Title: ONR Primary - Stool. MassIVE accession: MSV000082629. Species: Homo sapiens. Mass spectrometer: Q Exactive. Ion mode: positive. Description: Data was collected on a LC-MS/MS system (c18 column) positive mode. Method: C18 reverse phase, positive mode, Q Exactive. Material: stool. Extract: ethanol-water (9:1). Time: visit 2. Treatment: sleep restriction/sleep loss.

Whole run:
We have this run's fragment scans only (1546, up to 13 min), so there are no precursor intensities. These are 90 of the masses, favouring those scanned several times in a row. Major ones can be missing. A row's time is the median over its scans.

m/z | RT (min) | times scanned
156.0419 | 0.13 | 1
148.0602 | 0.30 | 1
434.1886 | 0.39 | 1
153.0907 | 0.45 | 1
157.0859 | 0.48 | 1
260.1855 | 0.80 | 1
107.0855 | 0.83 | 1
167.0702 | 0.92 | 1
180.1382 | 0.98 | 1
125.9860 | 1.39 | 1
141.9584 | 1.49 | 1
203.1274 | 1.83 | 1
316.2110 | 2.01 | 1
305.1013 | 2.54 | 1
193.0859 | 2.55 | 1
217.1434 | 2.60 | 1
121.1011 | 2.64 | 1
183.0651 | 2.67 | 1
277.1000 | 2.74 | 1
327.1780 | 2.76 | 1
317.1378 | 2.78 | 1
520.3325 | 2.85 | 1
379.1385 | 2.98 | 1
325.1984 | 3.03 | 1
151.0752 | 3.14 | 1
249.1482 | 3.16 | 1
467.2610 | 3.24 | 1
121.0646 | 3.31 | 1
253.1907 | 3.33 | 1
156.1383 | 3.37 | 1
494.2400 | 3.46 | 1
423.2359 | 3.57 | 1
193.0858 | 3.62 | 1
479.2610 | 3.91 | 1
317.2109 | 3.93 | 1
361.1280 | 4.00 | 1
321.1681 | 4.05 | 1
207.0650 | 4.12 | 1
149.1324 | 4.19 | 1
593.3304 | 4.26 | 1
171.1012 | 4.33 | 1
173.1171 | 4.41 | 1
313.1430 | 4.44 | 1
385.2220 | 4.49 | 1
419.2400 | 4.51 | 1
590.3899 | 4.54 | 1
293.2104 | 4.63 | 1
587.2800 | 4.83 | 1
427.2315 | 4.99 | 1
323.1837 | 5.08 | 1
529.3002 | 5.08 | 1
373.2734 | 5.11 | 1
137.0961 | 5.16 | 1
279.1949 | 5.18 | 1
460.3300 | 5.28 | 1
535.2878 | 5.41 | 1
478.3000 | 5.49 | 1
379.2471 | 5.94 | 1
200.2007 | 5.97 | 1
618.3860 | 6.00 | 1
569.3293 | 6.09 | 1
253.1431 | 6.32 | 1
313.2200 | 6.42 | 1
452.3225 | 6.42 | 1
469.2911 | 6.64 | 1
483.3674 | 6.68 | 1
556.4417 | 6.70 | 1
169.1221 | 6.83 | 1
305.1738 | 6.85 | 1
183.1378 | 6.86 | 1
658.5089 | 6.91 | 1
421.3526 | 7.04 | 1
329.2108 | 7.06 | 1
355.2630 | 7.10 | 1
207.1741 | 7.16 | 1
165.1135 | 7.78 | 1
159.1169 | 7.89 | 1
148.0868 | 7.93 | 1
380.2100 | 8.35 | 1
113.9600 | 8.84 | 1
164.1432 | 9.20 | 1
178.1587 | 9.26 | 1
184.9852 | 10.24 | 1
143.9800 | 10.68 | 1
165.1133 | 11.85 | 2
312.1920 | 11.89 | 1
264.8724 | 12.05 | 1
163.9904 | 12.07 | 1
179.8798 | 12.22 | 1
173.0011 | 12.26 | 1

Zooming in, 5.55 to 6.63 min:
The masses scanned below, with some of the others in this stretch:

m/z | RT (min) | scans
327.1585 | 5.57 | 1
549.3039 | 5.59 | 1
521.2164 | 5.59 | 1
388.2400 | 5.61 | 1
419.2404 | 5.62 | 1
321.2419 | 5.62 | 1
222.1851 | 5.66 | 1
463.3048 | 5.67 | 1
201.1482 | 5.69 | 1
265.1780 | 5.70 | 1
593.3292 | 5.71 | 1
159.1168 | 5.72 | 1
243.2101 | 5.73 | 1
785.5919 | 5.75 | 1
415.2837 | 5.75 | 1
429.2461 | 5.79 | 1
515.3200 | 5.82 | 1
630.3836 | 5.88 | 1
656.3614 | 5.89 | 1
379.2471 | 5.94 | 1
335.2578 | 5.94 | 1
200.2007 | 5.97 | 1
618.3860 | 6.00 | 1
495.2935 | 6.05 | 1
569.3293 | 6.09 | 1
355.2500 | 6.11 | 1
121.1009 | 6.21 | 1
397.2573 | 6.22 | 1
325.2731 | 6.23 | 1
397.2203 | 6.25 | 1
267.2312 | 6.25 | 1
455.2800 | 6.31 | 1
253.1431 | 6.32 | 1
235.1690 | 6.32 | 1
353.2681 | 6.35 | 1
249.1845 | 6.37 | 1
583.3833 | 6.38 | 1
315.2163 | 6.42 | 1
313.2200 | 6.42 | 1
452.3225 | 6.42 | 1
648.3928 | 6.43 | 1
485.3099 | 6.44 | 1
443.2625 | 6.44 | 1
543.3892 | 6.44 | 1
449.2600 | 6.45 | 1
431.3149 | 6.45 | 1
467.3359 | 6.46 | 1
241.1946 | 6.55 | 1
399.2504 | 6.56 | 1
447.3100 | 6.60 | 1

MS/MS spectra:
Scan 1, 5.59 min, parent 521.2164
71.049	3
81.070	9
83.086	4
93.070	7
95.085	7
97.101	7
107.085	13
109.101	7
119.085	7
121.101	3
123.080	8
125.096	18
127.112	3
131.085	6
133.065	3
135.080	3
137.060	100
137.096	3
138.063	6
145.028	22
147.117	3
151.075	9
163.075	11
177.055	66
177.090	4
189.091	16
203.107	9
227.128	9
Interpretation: The ion is C30H33O8+. Estimated probability 0.97.
Peak assignments: 81.070: C6H9+ | 93.070: C7H9+ | 95.085: C7H11+ | 97.101: C7H13+ | 107.085: C8H11+ | 109.101: C8H13+ | 119.085: C9H11+ | 123.080: C8H11O+ | 125.096: C8H13O+ | 131.085: C10H11+ | 137.060: C8H9O2+ | 145.028: C9H5O2+ | 151.075: C9H11O2+ | 163.075: C10H11O2+ | 177.055: C10H9O3+ | 189.091: C12H13O2+ | 203.107: C13H15O2+ | 227.128: C12H19O4+

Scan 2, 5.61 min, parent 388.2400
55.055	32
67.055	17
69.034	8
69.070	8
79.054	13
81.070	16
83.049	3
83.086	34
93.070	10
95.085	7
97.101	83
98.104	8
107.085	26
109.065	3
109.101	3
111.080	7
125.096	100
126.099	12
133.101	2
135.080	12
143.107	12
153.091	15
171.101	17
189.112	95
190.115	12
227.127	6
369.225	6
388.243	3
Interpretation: Small ions: 171.101 C9H15O3+, 143.107 C8H15O2+, 135.080 C9H11O+, 125.096 C8H13O+, 111.080 C7H11O+, 107.085 C8H11+, 97.101 C7H13+, 95.085 C7H11+, 93.070 C7H9+, 83.086 C6H11+, 81.070 C6H9+, 79.054 C6H7+, 69.070 C5H9+, 69.034 C4H5O+, 67.055 C5H7+, 55.055 C4H7+. No confident formula. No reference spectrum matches.

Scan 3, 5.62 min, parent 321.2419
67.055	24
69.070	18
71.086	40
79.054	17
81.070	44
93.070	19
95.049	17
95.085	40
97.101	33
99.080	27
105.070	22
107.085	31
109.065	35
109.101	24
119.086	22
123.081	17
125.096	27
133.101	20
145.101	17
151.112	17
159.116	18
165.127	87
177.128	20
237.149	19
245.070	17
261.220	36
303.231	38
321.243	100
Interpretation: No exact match. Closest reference: 8-hydroxy-8-(3-octyloxiran-2-yl)octanoic acid, CCCCCCCCC1OC1C(O)CCCCCCC(=O)O ([M+H-2H2O]+ 279.2319), shifted by +42.0106 (+C2H2O). (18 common, 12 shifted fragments) Ion formula C20H33O3+. The link is tentative.
Peak assignments: 67.055: C5H7+ | 69.070: C5H9+ | 71.086: C5H11+ | 79.054: C6H7+ | 81.070: C6H9+ | 93.070: C7H9+ | 95.085: C7H11+ | 97.101: C7H13+ | 99.080: C6H11O+ | 105.070: C8H9+ | 107.085: C8H11+ | 109.065: C7H9O+ | 109.101: C8H13+ | 119.086: C9H11+ | 123.081: C8H11O+ | 125.096: C8H13O+ | 133.101: C10H13+ | 145.101: C11H13+ | 151.112: C10H15O+ | 159.116: C12H15+ | 165.127: C11H17O+ | 177.128: C12H17O+ | 237.149: C14H21O3+ (C6H12 lost) | 261.220: C18H29O+ (C2H4O2 lost) | 303.231: C20H31O2+ (H2O lost) | 321.243: C20H33O3+ (precursor)

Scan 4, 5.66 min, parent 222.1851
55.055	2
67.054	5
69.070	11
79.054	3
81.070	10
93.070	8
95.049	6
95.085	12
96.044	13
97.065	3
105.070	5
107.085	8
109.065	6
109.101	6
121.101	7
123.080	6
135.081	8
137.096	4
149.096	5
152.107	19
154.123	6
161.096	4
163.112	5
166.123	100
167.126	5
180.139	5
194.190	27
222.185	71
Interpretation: Ion C14H24NO+, likely [M+H]+ of C14H23NO; structure open. Estimated probability 0.91.
Peak assignments: 67.054: C5H7+ | 69.070: C5H9+ | 81.070: C6H9+ | 93.070: C7H9+ | 95.049: C6H7O+ | 95.085: C7H11+ | 96.044: C5H6NO+ | 105.070: C8H9+ | 107.085: C8H11+ | 109.065: C7H9O+ | 109.101: C8H13+ | 121.101: C9H13+ | 123.080: C8H11O+ (C6H13N lost) | 135.081: C9H11O+ (C5H13N lost) | 137.096: C9H13O+ (C5H11N lost) | 149.096: C10H13O+ (C4H11N lost) | 152.107: C9H14NO+ (C5H10 lost) | 154.123: C9H16NO+ (C5H8 lost) | 163.112: C11H15O+ (C3H9N lost) | 166.123: C10H16NO+ (C4H8 lost) | 180.139: C11H18NO+ (C3H6 lost) | 194.190: C13H24N+ (CO lost) | 222.185: C14H24NO+ (precursor)

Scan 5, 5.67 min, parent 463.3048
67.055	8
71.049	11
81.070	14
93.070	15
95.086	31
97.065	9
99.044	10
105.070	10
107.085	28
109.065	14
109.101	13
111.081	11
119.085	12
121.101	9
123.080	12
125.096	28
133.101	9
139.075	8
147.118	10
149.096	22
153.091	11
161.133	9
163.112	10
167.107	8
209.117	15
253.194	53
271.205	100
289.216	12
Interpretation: Ion C27H43O6+, likely [M+H]+ of C27H42O6; structure open. Estimated probability 0.92.
Peak assignments: 67.055: C5H7+ | 71.049: C4H7O+ | 81.070: C6H9+ | 93.070: C7H9+ | 95.086: C7H11+ | 97.065: C6H9O+ | 99.044: C5H7O2+ | 105.070: C8H9+ | 107.085: C8H11+ | 109.065: C7H9O+ | 109.101: C8H13+ | 111.081: C7H11O+ | 119.085: C9H11+ | 121.101: C9H13+ | 123.080: C8H11O+ | 125.096: C8H13O+ | 133.101: C10H13+ | 139.075: C8H11O2+ | 147.118: C11H15+ | 149.096: C10H13O+ | 153.091: C9H13O2+ | 161.133: C12H17+ | 163.112: C11H15O+ | 167.107: C10H15O2+ | 209.117: C12H17O3+ | 253.194: C19H25+ | 271.205: C19H27O+ | 289.216: C19H29O2+

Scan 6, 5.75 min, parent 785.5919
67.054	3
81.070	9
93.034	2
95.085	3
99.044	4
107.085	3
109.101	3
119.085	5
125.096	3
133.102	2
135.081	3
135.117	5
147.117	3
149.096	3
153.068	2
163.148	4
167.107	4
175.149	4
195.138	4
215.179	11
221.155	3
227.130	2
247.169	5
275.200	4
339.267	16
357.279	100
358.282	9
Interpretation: The ion is C48H81O8+. Estimated probability 0.99. Class: Steroids and steroid derivatives.
Peak assignments: 81.070: C6H9+ | 119.085: C9H11+ | 135.117: C10H15+ | 163.148: C12H19+ | 195.138: C12H19O2+ | 215.179: C16H23+ | 247.169: C16H23O2+ | 275.200: C18H27O2+ | 357.279: C24H37O2+

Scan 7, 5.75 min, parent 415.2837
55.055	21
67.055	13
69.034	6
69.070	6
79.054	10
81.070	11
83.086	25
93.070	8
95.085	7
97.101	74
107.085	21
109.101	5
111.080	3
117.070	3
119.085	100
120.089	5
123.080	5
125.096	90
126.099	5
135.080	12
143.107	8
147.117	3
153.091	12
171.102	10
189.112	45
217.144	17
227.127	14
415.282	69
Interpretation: Level 4: C26H39O4+.
Peak assignments: 55.055: C4H7+ | 67.055: C5H7+ | 69.034: C4H5O+ | 69.070: C5H9+ | 79.054: C6H7+ | 81.070: C6H9+ | 83.086: C6H11+ | 93.070: C7H9+ | 95.085: C7H11+ | 97.101: C7H13+ | 107.085: C8H11+ | 109.101: C8H13+ | 119.085: C9H11+ | 123.080: C8H11O+ | 125.096: C8H13O+ | 135.080: C9H11O+ | 143.107: C8H15O2+ | 153.091: C9H13O2+ | 171.102: C9H15O3+ | 189.112: C9H17O4+ | 217.144: C11H21O4+ | 227.127: C12H19O4+ | 415.282: C26H39O4+ (precursor)

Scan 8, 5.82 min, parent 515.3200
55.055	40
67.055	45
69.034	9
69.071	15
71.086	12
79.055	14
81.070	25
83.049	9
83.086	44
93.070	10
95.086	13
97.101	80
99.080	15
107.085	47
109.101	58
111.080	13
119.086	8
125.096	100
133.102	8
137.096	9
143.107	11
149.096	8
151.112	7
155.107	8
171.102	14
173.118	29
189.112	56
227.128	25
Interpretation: Ranked ion formulas (unconfirmed): C27H47O9+, score 0.69. The first would be C27H46O9 as [M+H]+. Under C27H47O9+: assigned product ions: 227.128 C12H19O4+, 189.112 C9H17O4+, 173.118 C9H17O3+, 171.102 C9H15O3+, 155.107 C9H15O2+, 151.112 C10H15O+, 149.096 C10H13O+, 143.107 C8H15O2+, 137.096 C9H13O+, 133.102 C10H13+, 125.096 C8H13O+, 119.086 C9H11+, 111.080 C7H11O+, 109.101 C8H13+, 107.085 C8H11+, 99.080 C6H11O+, 97.101 C7H13+, 95.086 C7H11+, 93.070 C7H9+, 83.086 C6H11+, 83.049 C5H7O+, 81.070 C6H9+, 79.055 C6H7+, 71.086 C5H11+, 69.071 C5H9+, 69.034 C4H5O+, 67.055 C5H7+, 55.055 C4H7+. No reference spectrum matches.

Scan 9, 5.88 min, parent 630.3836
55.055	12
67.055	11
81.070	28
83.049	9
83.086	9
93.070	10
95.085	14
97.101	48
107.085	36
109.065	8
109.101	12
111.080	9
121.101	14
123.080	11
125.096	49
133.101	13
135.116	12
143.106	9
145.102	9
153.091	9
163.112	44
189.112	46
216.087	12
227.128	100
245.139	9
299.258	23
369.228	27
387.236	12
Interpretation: Ion C32H56NO11+, likely [M+NH4]+ of C32H52O11; structure open. Estimated probability 0.73.
Peak assignments: 55.055: C4H7+ | 67.055: C5H7+ | 81.070: C6H9+ | 83.049: C5H7O+ | 83.086: C6H11+ | 93.070: C7H9+ | 95.085: C7H11+ | 97.101: C7H13+ | 107.085: C8H11+ | 109.065: C7H9O+ | 109.101: C8H13+ | 111.080: C7H11O+ | 121.101: C9H13+ | 123.080: C8H11O+ | 125.096: C8H13O+ | 133.101: C10H13+ | 135.116: C10H15+ | 143.106: C8H15O2+ | 145.102: C11H13+ | 153.091: C9H13O2+ | 163.112: C11H15O+ | 189.112: C9H17O4+ | 216.087: C9H14NO5+ | 227.128: C12H19O4+ | 245.139: C12H21O5+ | 299.258: C18H35O3+ | 369.228: C20H33O6+

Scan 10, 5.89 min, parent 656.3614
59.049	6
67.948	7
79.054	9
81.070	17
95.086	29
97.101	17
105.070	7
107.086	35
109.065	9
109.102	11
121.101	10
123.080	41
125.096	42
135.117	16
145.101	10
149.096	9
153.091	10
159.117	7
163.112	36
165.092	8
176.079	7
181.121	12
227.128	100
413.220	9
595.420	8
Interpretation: Small ions: 163.112 C11H15O+, 159.117 C12H15+, 153.091 C9H13O2+, 145.101 C11H13+, 135.117 C10H15+, 125.096 C8H13O+, 123.080 C8H11O+, 121.101 C9H13+, 109.102 C8H13+, 109.065 C7H9O+, 107.086 C8H11+, 105.070 C8H9+, 97.101 C7H13+, 95.086 C7H11+, 81.070 C6H9+, 79.054 C6H7+, 59.049 C3H7O+. No confident formula. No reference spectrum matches.

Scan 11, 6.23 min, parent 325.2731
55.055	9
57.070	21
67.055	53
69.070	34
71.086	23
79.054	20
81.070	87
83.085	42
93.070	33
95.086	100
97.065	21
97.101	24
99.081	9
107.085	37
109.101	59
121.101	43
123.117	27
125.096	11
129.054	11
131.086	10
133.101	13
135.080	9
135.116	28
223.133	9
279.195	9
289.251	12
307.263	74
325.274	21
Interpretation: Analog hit: FA 16:1 | [M+H-H2O]+ | delta +88.0524 | +C4H8O2. (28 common, 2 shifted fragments) That gives C20H37O3+. The link is tentative.
Peak assignments: 55.055: C4H7+ | 57.070: C4H9+ | 67.055: C5H7+ | 69.070: C5H9+ | 71.086: C5H11+ | 79.054: C6H7+ | 81.070: C6H9+ | 83.085: C6H11+ | 93.070: C7H9+ | 95.086: C7H11+ | 97.065: C6H9O+ | 97.101: C7H13+ | 99.081: C6H11O+ | 107.085: C8H11+ | 109.101: C8H13+ | 121.101: C9H13+ | 123.117: C9H15+ | 125.096: C8H13O+ | 133.101: C10H13+ | 135.116: C10H15+ | 307.263: C20H35O2+ (H2O lost) | 325.274: C20H37O3+ (precursor)

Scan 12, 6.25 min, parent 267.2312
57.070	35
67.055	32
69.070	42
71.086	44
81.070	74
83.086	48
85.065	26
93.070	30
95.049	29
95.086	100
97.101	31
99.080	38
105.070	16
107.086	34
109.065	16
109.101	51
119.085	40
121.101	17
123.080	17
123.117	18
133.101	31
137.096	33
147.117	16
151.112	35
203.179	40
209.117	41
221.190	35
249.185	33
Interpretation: The ion is C17H31O2+. Estimated probability 0.99.
Peak assignments: 57.070: C4H9+ | 67.055: C5H7+ | 69.070: C5H9+ | 71.086: C5H11+ | 81.070: C6H9+ | 83.086: C6H11+ | 85.065: C5H9O+ | 93.070: C7H9+ | 95.049: C6H7O+ | 95.086: C7H11+ | 97.101: C7H13+ | 99.080: C6H11O+ | 105.070: C8H9+ | 107.086: C8H11+ | 109.065: C7H9O+ | 109.101: C8H13+ | 119.085: C9H11+ | 121.101: C9H13+ | 123.080: C8H11O+ | 123.117: C9H15+ | 133.101: C10H13+ | 137.096: C9H13O+ | 151.112: C10H15O+ | 203.179: C15H23+ | 221.190: C15H25O+ (C2H6O lost)

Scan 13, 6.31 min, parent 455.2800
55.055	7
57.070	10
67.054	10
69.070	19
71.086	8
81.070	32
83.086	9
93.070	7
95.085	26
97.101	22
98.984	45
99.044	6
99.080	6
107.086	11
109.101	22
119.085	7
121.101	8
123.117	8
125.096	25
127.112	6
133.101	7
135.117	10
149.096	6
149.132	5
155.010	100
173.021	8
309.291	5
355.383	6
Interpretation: Small ions: 149.132 C11H17+, 149.096 C10H13O+, 135.117 C10H15+, 133.101 C10H13+, 127.112 C8H15O+, 125.096 C8H13O+, 123.117 C9H15+, 121.101 C9H13+, 119.085 C9H11+, 109.101 C8H13+, 107.086 C8H11+, 99.044 C5H7O2+, 97.101 C7H13+, 95.085 C7H11+, 93.070 C7H9+, 83.086 C6H11+, 81.070 C6H9+, 71.086 C5H11+, 69.070 C5H9+, 67.054 C5H7+, 57.070 C4H9+, 55.055 C4H7+. No confident formula. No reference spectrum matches.

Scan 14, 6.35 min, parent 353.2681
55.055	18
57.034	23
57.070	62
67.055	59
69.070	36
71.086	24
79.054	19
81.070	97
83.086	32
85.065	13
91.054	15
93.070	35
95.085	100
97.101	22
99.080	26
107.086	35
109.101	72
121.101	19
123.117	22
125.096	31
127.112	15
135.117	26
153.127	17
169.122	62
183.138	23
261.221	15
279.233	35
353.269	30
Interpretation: The ion is C21H37O4+. Estimated probability 1.00.
Peak assignments: 55.055: C4H7+ | 57.034: C3H5O+ | 57.070: C4H9+ | 67.055: C5H7+ | 69.070: C5H9+ | 71.086: C5H11+ | 79.054: C6H7+ | 81.070: C6H9+ | 83.086: C6H11+ | 85.065: C5H9O+ | 91.054: C7H7+ | 93.070: C7H9+ | 95.085: C7H11+ | 97.101: C7H13+ | 99.080: C6H11O+ | 107.086: C8H11+ | 109.101: C8H13+ | 121.101: C9H13+ | 123.117: C9H15+ | 125.096: C8H13O+ | 127.112: C8H15O+ | 135.117: C10H15+ | 153.127: C10H17O+ | 169.122: C10H17O2+ | 183.138: C11H19O2+ | 261.221: C18H29O+ (C3H8O3 lost) | 279.233: C18H31O2+ (C3H6O2 lost) | 353.269: C21H37O4+ (precursor)

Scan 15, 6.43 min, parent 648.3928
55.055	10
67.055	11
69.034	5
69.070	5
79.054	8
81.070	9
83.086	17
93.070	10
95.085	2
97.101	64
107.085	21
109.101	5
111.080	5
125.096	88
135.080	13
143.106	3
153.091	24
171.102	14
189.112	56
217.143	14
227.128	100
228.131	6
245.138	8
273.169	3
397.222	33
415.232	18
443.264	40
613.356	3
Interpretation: Ion C32H58NO12+, likely [M+NH4]+ of C32H54O12; structure open. Estimated probability 0.91.
Peak assignments: 55.055: C4H7+ | 67.055: C5H7+ | 69.034: C4H5O+ | 69.070: C5H9+ | 79.054: C6H7+ | 81.070: C6H9+ | 83.086: C6H11+ | 93.070: C7H9+ | 97.101: C7H13+ | 107.085: C8H11+ | 109.101: C8H13+ | 111.080: C7H11O+ | 125.096: C8H13O+ | 135.080: C9H11O+ | 153.091: C9H13O2+ | 171.102: C9H15O3+ | 189.112: C9H17O4+ | 217.143: C11H21O4+ | 227.128: C12H19O4+ | 245.138: C12H21O5+ | 397.222: C21H33O7+ | 415.232: C21H35O8+ | 443.264: C23H39O8+

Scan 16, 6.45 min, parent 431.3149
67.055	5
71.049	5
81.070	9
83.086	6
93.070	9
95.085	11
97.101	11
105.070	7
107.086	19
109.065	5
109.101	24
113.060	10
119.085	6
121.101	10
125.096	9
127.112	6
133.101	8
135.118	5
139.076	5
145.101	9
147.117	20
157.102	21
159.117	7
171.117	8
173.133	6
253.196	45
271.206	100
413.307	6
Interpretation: The ion is C27H43O4+. Estimated probability 1.00. Class: Steroids and steroid derivatives.
Peak assignments: 67.055: C5H7+ | 71.049: C4H7O+ | 81.070: C6H9+ | 83.086: C6H11+ | 93.070: C7H9+ | 95.085: C7H11+ | 97.101: C7H13+ | 105.070: C8H9+ | 107.086: C8H11+ | 109.065: C7H9O+ | 109.101: C8H13+ | 113.060: C6H9O2+ | 119.085: C9H11+ | 121.101: C9H13+ | 125.096: C8H13O+ | 127.112: C8H15O+ | 133.101: C10H13+ | 139.076: C8H11O2+ | 145.101: C11H13+ | 147.117: C11H15+ | 157.102: C12H13+ | 159.117: C12H15+ | 171.117: C13H15+ | 173.133: C13H17+ | 253.196: C19H25+ | 271.206: C19H27O+

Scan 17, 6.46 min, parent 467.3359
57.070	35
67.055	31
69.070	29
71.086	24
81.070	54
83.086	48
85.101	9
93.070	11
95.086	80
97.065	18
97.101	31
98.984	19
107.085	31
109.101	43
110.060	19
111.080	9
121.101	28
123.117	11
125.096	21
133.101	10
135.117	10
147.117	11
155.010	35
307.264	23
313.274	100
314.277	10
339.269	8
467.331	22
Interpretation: The ion is C27H47O6+. Estimated probability 0.97. Class: Fatty Acyls.
Peak assignments: 57.070: C4H9+ | 67.055: C5H7+ | 69.070: C5H9+ | 71.086: C5H11+ | 81.070: C6H9+ | 83.086: C6H11+ | 85.101: C6H13+ | 93.070: C7H9+ | 95.086: C7H11+ | 97.065: C6H9O+ | 97.101: C7H13+ | 107.085: C8H11+ | 109.101: C8H13+ | 111.080: C7H11O+ | 121.101: C9H13+ | 123.117: C9H15+ | 125.096: C8H13O+ | 133.101: C10H13+ | 135.117: C10H15+ | 147.117: C11H15+ | 307.264: C20H35O2+ | 313.274: C19H37O3+ | 339.269: C24H35O+

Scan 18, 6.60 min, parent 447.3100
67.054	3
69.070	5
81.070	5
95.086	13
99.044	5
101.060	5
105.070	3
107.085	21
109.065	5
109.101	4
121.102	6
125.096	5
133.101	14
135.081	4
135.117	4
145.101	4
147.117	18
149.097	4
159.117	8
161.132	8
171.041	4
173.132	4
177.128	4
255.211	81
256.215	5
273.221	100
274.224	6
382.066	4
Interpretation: The ion is C27H43O5+. Estimated probability 1.00.
Peak assignments: 69.070: C5H9+ | 81.070: C6H9+ | 95.086: C7H11+ | 99.044: C5H7O2+ | 101.060: C5H9O2+ | 107.085: C8H11+ | 109.065: C7H9O+ | 121.102: C9H13+ | 125.096: C8H13O+ | 133.101: C10H13+ | 147.117: C11H15+ | 159.117: C12H15+ | 161.132: C12H17+ | 173.132: C13H17+ | 177.128: C12H17O+ | 255.211: C19H27+ | 273.221: C19H29O+

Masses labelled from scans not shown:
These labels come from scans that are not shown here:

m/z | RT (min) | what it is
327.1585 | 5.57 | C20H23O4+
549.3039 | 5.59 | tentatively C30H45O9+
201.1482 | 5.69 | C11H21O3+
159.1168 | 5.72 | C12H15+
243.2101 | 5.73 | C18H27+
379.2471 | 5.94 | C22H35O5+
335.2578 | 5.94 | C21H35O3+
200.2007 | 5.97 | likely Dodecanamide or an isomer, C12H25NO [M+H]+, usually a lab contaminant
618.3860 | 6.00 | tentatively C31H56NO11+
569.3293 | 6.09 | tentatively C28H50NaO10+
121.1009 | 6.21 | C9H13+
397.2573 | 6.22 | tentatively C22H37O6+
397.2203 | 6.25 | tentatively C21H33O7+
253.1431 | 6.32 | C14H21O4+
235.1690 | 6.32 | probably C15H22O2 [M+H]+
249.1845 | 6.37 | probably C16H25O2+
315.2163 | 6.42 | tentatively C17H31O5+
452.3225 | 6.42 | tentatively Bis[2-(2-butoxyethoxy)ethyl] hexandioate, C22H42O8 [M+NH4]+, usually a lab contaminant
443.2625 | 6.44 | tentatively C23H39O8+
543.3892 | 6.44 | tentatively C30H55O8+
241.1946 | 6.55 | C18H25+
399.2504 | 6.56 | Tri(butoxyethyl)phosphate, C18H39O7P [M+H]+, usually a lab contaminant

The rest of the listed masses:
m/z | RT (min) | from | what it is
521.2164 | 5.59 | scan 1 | C30H33O8+
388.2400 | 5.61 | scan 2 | unknown
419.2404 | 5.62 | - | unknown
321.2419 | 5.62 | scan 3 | C20H33O3+
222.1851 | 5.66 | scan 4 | probably C14H23NO [M+H]+
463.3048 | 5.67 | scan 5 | probably C27H42O6 [M+H]+
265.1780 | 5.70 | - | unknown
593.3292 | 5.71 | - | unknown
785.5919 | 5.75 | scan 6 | C48H81O8+
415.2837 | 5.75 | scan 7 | C26H39O4+
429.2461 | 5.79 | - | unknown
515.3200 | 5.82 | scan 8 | unknown
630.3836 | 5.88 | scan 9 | probably C32H52O11 [M+NH4]+
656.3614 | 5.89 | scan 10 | unknown
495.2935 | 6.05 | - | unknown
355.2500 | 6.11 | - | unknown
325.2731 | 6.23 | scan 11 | C20H37O3+
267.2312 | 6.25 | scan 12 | C17H31O2+
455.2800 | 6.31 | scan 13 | unknown
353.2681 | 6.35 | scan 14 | C21H37O4+
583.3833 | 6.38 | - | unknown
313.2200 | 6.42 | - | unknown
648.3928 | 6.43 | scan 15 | probably C32H54O12 [M+NH4]+
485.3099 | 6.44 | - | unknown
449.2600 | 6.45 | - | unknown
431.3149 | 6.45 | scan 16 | C27H43O4+
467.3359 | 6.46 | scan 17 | C27H47O6+
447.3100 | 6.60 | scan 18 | C27H43O5+